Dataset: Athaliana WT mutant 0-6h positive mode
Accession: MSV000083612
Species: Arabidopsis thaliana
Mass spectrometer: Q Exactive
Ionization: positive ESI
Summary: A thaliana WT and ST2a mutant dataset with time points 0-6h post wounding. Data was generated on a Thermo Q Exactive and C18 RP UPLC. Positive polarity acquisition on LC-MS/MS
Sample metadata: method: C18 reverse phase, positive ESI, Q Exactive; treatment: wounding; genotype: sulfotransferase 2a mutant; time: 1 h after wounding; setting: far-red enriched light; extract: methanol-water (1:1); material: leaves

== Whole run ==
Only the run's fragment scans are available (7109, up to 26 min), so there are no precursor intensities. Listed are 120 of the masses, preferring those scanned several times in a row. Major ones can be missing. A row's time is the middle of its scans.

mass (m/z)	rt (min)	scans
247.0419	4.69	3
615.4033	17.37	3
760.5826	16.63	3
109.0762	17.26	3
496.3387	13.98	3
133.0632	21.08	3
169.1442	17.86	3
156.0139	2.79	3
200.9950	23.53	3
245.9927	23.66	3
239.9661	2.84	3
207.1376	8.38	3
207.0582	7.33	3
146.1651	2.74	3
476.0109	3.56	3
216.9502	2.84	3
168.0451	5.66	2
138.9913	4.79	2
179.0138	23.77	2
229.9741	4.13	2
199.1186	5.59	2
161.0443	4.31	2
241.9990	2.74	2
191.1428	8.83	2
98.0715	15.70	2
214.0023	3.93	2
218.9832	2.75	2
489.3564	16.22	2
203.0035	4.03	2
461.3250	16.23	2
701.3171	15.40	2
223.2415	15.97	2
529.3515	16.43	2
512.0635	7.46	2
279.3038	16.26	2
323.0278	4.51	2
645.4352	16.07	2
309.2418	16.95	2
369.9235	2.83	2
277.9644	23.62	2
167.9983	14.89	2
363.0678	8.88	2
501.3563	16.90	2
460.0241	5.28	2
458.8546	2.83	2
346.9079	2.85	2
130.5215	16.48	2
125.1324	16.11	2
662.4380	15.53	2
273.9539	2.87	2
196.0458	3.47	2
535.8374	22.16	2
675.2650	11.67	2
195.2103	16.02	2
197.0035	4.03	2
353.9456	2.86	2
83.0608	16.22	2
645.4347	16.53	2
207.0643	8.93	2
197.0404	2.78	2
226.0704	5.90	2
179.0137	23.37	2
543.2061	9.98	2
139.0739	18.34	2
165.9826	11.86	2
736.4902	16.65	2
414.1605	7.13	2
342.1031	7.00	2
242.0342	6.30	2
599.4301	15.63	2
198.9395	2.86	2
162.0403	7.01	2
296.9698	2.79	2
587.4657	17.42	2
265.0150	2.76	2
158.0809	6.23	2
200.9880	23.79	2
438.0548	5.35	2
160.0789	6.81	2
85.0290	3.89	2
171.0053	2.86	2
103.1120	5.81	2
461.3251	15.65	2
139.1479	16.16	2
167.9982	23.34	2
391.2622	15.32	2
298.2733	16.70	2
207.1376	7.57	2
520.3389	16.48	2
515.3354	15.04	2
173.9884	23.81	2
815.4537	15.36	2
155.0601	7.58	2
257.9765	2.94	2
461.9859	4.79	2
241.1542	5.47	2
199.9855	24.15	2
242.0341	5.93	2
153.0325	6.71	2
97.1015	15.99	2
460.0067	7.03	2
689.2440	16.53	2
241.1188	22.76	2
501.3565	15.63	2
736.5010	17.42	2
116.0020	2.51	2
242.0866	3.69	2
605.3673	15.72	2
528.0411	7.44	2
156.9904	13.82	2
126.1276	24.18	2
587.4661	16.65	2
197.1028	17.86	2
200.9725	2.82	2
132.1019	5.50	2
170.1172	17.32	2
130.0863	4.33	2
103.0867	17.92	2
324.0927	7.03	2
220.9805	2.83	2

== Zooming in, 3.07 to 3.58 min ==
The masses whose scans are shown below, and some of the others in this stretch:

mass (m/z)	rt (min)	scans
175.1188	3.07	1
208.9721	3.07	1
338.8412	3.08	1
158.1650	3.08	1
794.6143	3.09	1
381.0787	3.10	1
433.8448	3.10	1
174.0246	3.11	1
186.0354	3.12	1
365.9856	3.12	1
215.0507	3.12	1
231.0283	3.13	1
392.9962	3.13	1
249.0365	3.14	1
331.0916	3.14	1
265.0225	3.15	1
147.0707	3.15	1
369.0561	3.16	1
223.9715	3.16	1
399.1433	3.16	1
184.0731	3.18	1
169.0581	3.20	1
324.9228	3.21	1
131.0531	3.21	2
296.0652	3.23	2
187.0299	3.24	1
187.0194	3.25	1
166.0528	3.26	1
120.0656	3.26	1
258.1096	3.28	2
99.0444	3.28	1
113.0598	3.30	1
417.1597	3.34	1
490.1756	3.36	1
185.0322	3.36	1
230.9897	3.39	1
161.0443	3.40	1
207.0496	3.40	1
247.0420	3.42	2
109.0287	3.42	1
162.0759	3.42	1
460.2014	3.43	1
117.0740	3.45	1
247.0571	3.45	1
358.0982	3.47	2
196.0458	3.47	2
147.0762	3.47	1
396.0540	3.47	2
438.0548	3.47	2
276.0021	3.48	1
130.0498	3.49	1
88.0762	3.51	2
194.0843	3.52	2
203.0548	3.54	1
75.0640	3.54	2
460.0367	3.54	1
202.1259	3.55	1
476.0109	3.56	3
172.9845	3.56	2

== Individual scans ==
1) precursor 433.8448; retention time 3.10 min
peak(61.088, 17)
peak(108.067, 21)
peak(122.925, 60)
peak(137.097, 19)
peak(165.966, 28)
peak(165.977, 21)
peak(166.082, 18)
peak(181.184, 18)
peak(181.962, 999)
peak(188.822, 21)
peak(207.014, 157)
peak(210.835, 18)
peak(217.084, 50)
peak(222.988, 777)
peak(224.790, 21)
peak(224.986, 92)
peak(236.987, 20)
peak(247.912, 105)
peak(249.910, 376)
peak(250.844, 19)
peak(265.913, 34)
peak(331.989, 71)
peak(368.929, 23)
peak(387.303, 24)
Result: Likely inorganic or metal-containing ion.

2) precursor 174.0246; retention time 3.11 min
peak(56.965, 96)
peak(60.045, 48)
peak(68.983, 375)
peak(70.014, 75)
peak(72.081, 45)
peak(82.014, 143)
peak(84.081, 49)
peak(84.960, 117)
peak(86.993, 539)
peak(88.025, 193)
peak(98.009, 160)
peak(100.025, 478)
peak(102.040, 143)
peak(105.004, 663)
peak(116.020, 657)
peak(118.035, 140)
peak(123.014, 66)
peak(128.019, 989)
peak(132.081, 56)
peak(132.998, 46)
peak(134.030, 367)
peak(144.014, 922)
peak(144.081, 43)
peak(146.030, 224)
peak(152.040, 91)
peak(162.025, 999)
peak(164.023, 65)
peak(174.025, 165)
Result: Probably not a sample metabolite as such: magnesium adduct ion, MgC4H8NO5+. A better scan would help confirm this.

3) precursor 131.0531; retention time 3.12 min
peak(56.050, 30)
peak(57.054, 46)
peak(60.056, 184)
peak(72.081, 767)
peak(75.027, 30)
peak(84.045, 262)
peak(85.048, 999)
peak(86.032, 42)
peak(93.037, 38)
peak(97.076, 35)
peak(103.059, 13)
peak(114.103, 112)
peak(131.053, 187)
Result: Precursor loses CH2O2 to 85.048. No formula scored well. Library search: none.

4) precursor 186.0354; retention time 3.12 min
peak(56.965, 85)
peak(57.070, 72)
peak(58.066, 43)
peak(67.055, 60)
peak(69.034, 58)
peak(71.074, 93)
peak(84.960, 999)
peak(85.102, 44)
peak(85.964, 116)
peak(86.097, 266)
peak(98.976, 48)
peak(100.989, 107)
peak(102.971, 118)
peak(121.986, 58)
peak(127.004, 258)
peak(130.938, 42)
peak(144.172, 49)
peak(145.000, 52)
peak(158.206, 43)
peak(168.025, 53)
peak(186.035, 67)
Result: Small ions: 69.034 C4H5O+, 67.055 C5H7+. No formula scored well. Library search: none.

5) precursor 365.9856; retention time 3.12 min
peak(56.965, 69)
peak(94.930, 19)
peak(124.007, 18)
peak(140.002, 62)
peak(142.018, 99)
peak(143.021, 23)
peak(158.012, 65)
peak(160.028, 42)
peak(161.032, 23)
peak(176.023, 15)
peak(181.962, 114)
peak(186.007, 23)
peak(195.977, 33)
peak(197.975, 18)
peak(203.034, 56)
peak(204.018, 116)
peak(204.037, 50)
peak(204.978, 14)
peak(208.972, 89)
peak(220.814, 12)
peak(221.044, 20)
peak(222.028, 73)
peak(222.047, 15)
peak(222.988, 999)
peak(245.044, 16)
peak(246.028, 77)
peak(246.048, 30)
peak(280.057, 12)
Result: Probably not a sample metabolite as such: calcium adduct ion, CaC17H10O5S+.

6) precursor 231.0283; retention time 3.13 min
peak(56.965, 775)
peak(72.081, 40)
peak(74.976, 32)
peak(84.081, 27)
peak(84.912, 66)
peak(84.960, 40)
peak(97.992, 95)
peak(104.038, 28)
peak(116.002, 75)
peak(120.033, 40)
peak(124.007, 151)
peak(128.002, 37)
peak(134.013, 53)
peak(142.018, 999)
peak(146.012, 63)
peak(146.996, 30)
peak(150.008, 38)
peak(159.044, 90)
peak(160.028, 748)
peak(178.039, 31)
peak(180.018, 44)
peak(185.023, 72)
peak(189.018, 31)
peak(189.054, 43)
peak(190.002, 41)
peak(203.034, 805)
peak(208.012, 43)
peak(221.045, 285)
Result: Probably not a sample metabolite as such: calcium adduct ion, CaC6H11N2O5+.

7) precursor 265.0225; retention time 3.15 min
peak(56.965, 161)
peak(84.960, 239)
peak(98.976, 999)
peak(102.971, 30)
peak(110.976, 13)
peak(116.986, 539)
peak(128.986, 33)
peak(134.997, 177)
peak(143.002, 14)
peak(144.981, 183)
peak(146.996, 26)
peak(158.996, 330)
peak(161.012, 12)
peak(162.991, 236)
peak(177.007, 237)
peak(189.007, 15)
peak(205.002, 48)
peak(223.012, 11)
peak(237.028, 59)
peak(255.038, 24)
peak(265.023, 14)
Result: Probably not a sample metabolite as such: calcium adduct ion, CaC7H13O8+.

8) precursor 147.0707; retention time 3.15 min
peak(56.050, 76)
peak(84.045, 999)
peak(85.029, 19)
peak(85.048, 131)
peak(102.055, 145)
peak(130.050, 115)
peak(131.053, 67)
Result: Small ions: 56.050 C3H6N+. No formula scored well. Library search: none.

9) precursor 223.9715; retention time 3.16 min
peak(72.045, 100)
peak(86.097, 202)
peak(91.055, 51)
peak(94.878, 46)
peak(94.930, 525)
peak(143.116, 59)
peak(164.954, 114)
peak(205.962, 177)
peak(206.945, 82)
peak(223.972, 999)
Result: Likely inorganic or metal-containing ion.

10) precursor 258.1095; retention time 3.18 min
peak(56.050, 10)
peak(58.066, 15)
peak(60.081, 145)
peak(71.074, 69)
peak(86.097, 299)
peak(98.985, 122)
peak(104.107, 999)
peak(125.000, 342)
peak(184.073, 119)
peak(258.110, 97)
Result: [M+H]+ of Glycero-3-phosphocholine (C8H20NO6P); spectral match. C[N+](C)(C)CCOP(=O)([O-])OCC(O)CO.
Assigned peaks:
  258.110: C8H21NO6P+ (precursor)
  184.073: C5H15NO4P+ loss of C3H6O2
  125.000: C2H6O4P+
  104.107: C5H14NO+
  98.985: H4O4P+
  86.097: C5H12N+
  60.081: C3H10N+
  58.066: C3H8N+
  56.050: C3H6N+

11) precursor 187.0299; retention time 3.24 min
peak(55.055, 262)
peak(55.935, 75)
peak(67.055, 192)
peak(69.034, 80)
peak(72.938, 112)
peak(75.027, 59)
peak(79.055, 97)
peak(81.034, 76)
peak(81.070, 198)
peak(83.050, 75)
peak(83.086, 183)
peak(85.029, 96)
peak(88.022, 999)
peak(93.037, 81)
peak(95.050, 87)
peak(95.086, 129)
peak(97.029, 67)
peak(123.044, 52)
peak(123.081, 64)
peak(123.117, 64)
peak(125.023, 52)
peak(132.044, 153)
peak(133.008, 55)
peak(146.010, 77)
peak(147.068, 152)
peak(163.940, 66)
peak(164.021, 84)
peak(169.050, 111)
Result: No formula scored well. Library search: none.

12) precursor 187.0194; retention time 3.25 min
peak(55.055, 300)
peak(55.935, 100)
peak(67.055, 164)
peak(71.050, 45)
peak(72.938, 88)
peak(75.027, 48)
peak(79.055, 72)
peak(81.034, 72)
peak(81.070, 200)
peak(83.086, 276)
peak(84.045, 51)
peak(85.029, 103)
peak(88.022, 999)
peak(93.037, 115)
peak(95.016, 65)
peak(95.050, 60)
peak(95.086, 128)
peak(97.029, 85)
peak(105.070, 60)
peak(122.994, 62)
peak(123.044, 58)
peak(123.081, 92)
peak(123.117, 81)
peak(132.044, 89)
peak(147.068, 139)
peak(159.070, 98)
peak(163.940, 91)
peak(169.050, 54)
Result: Small ions: 97.029 C5H5O2+, 95.050 C6H7O+, 85.029 C4H5O2+, 84.045 C4H6NO+, 81.034 C5H5O+, 67.055 C5H7+, 55.055 C4H7+. No formula scored well. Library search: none.

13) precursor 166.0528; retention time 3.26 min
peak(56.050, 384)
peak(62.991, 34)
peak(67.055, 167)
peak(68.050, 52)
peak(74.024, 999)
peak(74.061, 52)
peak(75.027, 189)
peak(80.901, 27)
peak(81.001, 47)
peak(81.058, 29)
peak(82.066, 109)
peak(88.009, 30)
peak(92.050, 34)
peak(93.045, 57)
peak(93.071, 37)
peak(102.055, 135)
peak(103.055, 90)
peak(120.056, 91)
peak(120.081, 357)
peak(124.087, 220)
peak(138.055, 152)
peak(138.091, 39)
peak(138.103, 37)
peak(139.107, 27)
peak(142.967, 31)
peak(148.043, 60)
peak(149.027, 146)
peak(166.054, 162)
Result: Likely Methionine sulfoxide, C[S+]([O-])CCC(N)C(=O)O (C5H11NO3S, [M+H]+).
Structure candidates for C5H11NO3S [M+H]+, most likely first:
  0.83 Methionine sulfoxide, C[S+]([O-])CCC(N)C(=O)O
  0.17 something else
Assigned peaks:
  166.054: C5H12NO3S+ (precursor)
  149.027: C5H9O3S+ loss of NH3
  148.043: C5H10NO2S+ loss of H2O
  102.055: C4H8NO2+ (*CCC(N)C(=O)O)
  82.066: C5H8N+
  81.001: CH5O2S+ loss of C4H7NO
  74.061: C3H8NO+ loss of C2H4O2S
  74.024: C2H4NO2+ loss of C3H8OS
  68.050: C4H6N+
  67.055: C5H7+
  56.050: C3H6N+

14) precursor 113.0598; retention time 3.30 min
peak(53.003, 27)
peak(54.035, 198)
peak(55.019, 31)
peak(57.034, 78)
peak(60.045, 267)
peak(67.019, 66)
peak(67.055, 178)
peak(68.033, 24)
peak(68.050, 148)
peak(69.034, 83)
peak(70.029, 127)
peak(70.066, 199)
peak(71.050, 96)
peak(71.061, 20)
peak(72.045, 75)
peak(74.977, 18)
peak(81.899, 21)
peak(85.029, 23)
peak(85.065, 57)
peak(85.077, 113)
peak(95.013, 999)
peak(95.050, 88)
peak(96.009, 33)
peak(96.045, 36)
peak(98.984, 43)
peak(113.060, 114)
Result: Precursor loses CH2O2 to 67.055. Small ions: 95.050 C6H7O+, 85.065 C5H9O+, 72.045 C3H6NO+, 71.050 C4H7O+, 70.029 C3H4NO+, 69.034 C4H5O+, 68.050 C4H6N+, 67.055 C5H7+, 67.019 C4H3O+, 57.034 C3H5O+, 54.035 C3H4N+. No formula scored well. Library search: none.

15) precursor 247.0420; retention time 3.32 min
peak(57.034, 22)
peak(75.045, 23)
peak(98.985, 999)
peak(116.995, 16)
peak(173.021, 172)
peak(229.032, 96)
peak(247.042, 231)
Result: C7H12NaO8+; most likely C7H12O8 as [M+Na]+. No structure assigned. A better scan would help confirm this.
Structure candidates for C7H12O8 [M+Na]+, most likely first:
  0.09 2,3-dihydroxy-3-(3,4,5-trihydroxyoxolan-2-yl)propanoic acid, O=C(O)C(O)C(O)C1OC(O)C(O)C1O
  0.07 2,3,4,5,6-pentahydroxy-7-oxoheptanoic acid, O=CC(O)C(O)C(O)C(O)C(O)C(=O)O
  0.05 2,3,4,5-tetrahydroxyheptanedioic acid, O=C(O)CC(O)C(O)C(O)C(O)C(=O)O
  0.79 something else
Assigned peaks:
  247.042: C7H12NaO8+ (precursor)
  229.032: C7H10NaO7+ loss of H2O

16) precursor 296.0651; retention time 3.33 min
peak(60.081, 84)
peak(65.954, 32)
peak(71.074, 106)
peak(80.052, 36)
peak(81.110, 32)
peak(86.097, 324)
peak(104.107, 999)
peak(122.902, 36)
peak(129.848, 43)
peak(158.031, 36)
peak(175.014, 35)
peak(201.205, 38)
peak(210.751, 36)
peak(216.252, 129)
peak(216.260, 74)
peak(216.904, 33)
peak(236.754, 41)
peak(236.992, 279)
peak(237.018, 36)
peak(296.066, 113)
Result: Comes out with scan 10, and together they fit one molecule, C8H20NO6P, as [M+H]+ there and [M+K]+ here. Likely Glycero-3-phosphocholine, C[N+](C)(C)CCOP(=O)([O-])OCC(O)CO (C8H20NO6P, [M+K]+). This ion alone may not settle the call.
Assigned peaks:
  296.066: C8H20KNO6P+ (precursor)
  236.992: C5H11KO6P+ (*CCOP(=O)([O-])OCC(O)CO)
  104.107: C5H14NO+ choline
  86.097: C5H12N+
  60.081: C3H10N+ protonated trimethylamine

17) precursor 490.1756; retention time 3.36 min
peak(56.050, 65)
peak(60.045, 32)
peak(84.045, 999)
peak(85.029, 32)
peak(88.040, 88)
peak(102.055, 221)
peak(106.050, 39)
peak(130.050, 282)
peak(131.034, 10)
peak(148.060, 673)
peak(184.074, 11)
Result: Small ions: 130.050 C5H8NO3+, 102.055 C4H8NO2+, 88.040 C3H6NO2+, 84.045 C4H6NO+, 56.050 C3H6N+. Candidate ion formulas, none certain: C17H32NO15+ 0.75; C21H34NO8P2+ 0.11; C30H24N3O4+ 0.09. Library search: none.

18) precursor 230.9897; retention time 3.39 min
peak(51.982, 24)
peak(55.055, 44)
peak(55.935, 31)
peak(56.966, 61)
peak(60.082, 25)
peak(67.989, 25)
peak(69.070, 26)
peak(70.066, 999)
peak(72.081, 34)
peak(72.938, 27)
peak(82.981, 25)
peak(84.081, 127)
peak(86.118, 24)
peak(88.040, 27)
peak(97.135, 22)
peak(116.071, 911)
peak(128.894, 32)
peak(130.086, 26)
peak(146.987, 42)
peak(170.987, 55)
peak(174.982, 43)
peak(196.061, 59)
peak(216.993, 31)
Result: Likely inorganic or metal-containing ion. A better scan would help confirm this.

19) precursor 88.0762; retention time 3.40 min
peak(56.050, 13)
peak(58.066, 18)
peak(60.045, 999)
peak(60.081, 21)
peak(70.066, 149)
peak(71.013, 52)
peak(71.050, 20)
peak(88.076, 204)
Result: Precursor loses H2O to 70.066, C2H4 to 60.045. Small ions: 70.066 C4H8N+, 60.045 C2H6NO+. No formula scored well. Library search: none.

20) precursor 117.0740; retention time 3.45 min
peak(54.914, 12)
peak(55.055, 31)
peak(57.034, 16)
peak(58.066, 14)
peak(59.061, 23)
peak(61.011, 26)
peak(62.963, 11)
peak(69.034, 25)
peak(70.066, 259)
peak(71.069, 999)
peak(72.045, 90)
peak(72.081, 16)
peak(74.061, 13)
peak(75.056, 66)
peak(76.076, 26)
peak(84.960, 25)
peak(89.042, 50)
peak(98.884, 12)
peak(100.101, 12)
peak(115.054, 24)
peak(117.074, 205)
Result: Ion formula C5H10NO2+; adduct and structure open. What was isolated is the M+1 isotope of that ion.

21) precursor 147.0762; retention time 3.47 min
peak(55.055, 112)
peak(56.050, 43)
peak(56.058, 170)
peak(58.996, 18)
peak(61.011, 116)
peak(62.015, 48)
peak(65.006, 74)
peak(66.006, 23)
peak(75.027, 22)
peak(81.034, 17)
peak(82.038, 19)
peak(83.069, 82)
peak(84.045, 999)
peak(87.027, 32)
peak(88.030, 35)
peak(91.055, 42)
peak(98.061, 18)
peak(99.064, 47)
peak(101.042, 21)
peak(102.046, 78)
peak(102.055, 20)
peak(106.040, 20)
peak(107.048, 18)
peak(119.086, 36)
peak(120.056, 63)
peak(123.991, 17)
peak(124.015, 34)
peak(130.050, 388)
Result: Tentatively Glutamine, NC(=O)CCC(N)C(=O)O or a related isomer (C5H10N2O3, [M+H]+).
Structure candidates for C5H10N2O3 [M+H]+, most likely first:
  0.40 Glutamine, NC(=O)CCC(N)C(=O)O
  0.60 something else
Assigned peaks:
  130.050: C5H8NO3+ loss of NH3
  84.045: C4H6NO+ loss of CH5NO2
  56.050: C3H6N+ loss of C2H5NO3
  55.055: C4H7+ loss of CH4N2O3

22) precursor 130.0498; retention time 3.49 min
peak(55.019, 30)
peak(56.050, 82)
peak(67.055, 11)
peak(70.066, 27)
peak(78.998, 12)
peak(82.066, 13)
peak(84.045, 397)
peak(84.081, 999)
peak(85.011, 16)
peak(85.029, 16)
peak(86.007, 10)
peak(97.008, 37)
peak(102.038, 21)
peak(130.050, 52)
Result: Comes out with scan 21, and the two masses fit one molecule, C5H10N2O3, as [M+H]+ there and [M+H-NH3]+ here. The ion is then C5H8NO3+.

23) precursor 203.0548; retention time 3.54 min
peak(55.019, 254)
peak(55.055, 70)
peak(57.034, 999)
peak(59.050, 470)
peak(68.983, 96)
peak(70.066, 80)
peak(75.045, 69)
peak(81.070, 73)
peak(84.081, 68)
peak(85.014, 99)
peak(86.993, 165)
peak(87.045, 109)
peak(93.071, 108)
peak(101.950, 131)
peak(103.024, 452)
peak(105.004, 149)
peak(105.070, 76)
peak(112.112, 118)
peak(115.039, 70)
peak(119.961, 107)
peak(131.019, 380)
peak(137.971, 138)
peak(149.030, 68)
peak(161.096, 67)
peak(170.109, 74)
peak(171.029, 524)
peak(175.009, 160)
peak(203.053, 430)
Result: Best ion formula, uncertain: C8H11O6+.
Assigned peaks:
  171.029: C7H7O5+ loss of CH4O
  115.039: C5H7O3+ loss of C3H4O3
  87.045: C4H7O2+
  81.070: C6H9+
  75.045: C3H7O2+
  59.050: C3H7O+
  57.034: C3H5O+
  55.055: C4H7+
  55.019: C3H3O+

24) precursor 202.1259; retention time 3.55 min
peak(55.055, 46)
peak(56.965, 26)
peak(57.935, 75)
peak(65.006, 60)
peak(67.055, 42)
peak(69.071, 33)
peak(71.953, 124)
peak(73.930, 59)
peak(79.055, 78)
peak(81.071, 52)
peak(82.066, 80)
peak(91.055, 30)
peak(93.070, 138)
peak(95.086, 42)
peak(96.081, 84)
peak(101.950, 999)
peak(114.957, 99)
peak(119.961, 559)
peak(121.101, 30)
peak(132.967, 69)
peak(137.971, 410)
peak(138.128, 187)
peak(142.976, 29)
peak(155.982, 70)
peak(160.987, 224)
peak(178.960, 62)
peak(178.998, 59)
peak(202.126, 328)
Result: Best ion formula, uncertain: C10H20NOS+. Some main peaks are unassigned, so the spectrum may be mixed.

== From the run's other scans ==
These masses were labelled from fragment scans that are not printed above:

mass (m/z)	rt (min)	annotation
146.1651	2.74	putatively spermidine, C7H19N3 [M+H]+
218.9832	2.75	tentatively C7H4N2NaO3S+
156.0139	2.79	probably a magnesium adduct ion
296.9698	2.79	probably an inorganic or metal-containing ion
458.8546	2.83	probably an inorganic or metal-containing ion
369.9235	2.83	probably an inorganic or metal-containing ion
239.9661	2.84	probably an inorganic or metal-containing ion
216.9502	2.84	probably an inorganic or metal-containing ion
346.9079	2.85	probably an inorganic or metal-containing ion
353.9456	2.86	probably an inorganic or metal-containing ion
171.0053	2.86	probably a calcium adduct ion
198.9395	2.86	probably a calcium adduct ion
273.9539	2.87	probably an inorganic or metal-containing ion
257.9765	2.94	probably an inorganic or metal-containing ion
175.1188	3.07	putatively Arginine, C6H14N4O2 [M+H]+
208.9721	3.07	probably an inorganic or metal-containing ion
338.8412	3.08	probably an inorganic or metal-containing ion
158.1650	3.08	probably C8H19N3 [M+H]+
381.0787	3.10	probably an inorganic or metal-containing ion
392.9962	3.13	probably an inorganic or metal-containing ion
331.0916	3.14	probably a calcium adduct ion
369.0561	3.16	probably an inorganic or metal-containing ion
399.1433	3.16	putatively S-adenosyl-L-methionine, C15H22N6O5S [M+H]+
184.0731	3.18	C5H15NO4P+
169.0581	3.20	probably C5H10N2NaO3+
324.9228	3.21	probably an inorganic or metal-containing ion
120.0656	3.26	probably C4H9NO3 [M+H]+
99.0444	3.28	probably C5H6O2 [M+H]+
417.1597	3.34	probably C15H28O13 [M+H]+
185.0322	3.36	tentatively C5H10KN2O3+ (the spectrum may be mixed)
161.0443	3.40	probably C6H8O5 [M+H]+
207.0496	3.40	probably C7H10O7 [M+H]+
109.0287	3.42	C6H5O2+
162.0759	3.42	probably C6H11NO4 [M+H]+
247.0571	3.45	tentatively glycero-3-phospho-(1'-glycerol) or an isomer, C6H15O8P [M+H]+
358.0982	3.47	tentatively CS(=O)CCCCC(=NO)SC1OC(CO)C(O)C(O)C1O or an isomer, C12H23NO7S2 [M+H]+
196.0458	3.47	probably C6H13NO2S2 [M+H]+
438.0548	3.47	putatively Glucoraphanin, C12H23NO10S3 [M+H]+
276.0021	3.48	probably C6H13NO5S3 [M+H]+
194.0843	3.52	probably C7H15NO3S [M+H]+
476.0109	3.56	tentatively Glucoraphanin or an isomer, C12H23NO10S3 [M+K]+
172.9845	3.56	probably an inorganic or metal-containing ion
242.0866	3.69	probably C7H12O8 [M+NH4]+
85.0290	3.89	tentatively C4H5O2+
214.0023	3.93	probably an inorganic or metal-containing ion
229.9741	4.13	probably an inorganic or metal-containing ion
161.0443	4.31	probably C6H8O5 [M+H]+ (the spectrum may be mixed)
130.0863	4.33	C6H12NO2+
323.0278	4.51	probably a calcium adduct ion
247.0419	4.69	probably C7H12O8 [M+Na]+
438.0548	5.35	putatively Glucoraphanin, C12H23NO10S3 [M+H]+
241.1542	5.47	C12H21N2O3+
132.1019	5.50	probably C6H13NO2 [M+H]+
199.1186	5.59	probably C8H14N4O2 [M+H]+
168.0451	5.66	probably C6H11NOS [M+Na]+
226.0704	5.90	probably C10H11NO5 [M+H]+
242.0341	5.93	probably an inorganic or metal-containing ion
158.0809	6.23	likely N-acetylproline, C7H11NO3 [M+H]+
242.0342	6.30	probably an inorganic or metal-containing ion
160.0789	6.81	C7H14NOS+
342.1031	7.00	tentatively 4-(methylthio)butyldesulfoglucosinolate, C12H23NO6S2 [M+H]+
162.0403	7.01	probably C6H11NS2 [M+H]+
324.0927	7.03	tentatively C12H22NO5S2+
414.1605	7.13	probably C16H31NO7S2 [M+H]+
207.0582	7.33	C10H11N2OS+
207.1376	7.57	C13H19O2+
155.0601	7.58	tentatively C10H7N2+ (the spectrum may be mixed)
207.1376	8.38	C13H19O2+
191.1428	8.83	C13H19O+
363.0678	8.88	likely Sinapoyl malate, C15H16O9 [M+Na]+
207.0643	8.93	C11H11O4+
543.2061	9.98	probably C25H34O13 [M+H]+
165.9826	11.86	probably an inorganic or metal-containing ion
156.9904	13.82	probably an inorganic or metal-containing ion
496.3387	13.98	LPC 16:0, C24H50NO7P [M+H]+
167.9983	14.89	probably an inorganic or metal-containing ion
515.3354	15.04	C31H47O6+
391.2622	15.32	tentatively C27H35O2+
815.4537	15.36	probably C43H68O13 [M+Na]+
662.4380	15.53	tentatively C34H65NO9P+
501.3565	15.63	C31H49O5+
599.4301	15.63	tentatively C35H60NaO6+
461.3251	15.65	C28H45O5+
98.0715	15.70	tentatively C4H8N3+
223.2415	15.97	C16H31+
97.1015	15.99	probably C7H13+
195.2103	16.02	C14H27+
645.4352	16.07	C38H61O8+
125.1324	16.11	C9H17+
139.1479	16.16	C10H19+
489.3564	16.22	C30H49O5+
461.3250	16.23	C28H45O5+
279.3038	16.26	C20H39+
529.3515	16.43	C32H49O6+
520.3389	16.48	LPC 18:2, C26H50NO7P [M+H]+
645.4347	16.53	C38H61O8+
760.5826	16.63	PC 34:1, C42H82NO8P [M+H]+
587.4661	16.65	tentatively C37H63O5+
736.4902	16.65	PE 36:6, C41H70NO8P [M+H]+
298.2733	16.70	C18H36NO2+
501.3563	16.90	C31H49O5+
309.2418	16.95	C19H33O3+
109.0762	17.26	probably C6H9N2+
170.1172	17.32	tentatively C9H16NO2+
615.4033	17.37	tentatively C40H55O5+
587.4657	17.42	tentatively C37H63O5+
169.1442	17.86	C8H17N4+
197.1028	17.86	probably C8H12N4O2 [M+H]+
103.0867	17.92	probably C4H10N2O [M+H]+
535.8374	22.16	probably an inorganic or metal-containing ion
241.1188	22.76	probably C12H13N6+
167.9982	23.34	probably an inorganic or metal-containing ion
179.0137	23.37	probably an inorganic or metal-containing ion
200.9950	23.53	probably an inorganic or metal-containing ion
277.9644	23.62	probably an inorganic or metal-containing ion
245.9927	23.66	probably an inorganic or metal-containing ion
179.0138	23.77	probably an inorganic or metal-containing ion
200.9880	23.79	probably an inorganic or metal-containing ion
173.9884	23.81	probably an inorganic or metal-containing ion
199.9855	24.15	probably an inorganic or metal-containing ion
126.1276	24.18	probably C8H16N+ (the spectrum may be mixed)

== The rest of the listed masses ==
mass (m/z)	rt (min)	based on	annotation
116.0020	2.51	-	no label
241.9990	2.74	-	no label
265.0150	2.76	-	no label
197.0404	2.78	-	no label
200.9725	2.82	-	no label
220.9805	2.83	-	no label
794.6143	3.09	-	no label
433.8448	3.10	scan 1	probably an inorganic or metal-containing ion
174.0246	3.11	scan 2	probably a magnesium adduct ion
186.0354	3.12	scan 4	no label
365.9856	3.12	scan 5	probably a calcium adduct ion
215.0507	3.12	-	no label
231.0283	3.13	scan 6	probably a calcium adduct ion
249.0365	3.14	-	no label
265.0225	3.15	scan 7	probably a calcium adduct ion
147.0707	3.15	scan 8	no label
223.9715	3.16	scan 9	probably an inorganic or metal-containing ion
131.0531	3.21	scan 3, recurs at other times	no label (perhaps background, or a peak's tail)
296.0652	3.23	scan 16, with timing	probably [M+K]+ of the molecule that gives 258.1096 (putatively Glycero-3-phosphocholine)
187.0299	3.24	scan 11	no label
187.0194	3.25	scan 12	no label
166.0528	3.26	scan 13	likely Methionine sulfoxide, C5H11NO3S [M+H]+
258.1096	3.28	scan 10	putatively Glycero-3-phosphocholine, C8H20NO6P [M+H]+
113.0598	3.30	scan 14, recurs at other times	no label (perhaps background, or a peak's tail)
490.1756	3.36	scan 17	no label
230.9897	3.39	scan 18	probably an inorganic or metal-containing ion
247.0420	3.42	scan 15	probably C7H12O8 [M+Na]+
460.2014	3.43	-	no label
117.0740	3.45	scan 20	perhaps an isotope peak of C5H10NO2+
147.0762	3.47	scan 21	tentatively Glutamine or an isomer, C5H10N2O3 [M+H]+
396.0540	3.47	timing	probably [M+K]+ of the molecule that gives 358.0982 (tentatively CS(=O)CCCCC(=NO)SC1OC(CO)C(O)C(O)C1O or an isomer)
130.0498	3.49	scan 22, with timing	probably [M+H-NH3]+ of the molecule that gives 147.0762 (tentatively Glutamine or an isomer)
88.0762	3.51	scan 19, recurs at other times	no label (perhaps background, or a peak's tail)
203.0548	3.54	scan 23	tentatively C8H11O6+
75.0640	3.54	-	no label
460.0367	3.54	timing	probably [M+Na]+ of the molecule that gives 438.0548 (putatively Glucoraphanin)
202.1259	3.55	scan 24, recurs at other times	tentatively C10H20NOS+ (the spectrum may be mixed) (perhaps background, or a peak's tail)
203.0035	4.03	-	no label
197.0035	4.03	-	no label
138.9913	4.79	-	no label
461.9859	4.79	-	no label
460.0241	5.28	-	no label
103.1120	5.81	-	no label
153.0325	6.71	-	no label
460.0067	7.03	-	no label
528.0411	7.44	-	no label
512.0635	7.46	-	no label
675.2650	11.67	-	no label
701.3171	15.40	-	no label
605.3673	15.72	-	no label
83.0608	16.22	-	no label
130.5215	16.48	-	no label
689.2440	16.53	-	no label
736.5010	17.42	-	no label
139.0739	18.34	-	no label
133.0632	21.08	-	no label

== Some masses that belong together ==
- At 3.28 min, 2 masses probably come from one molecule, putatively Glycero-3-phosphocholine (C8H20NO6P): 258.1096 [M+H]+ and 296.0652 [M+K]+.
- At 3.47 min, 2 masses probably come from one molecule, tentatively CS(=O)CCCCC(=NO)SC1OC(CO)C(O)C(O)C1O or an isomer (C12H23NO7S2): 358.0982 [M+H]+ and 396.0540 [M+K]+.
- At 3.47 min, 2 masses probably come from one molecule, tentatively Glutamine or an isomer (C5H10N2O3): 147.0762 [M+H]+ and 130.0498 [M+H-NH3]+.
- At 3.47 min, 2 masses probably come from one molecule, putatively Glucoraphanin (C12H23NO10S3): 438.0548 [M+H]+ and 460.0367 [M+Na]+.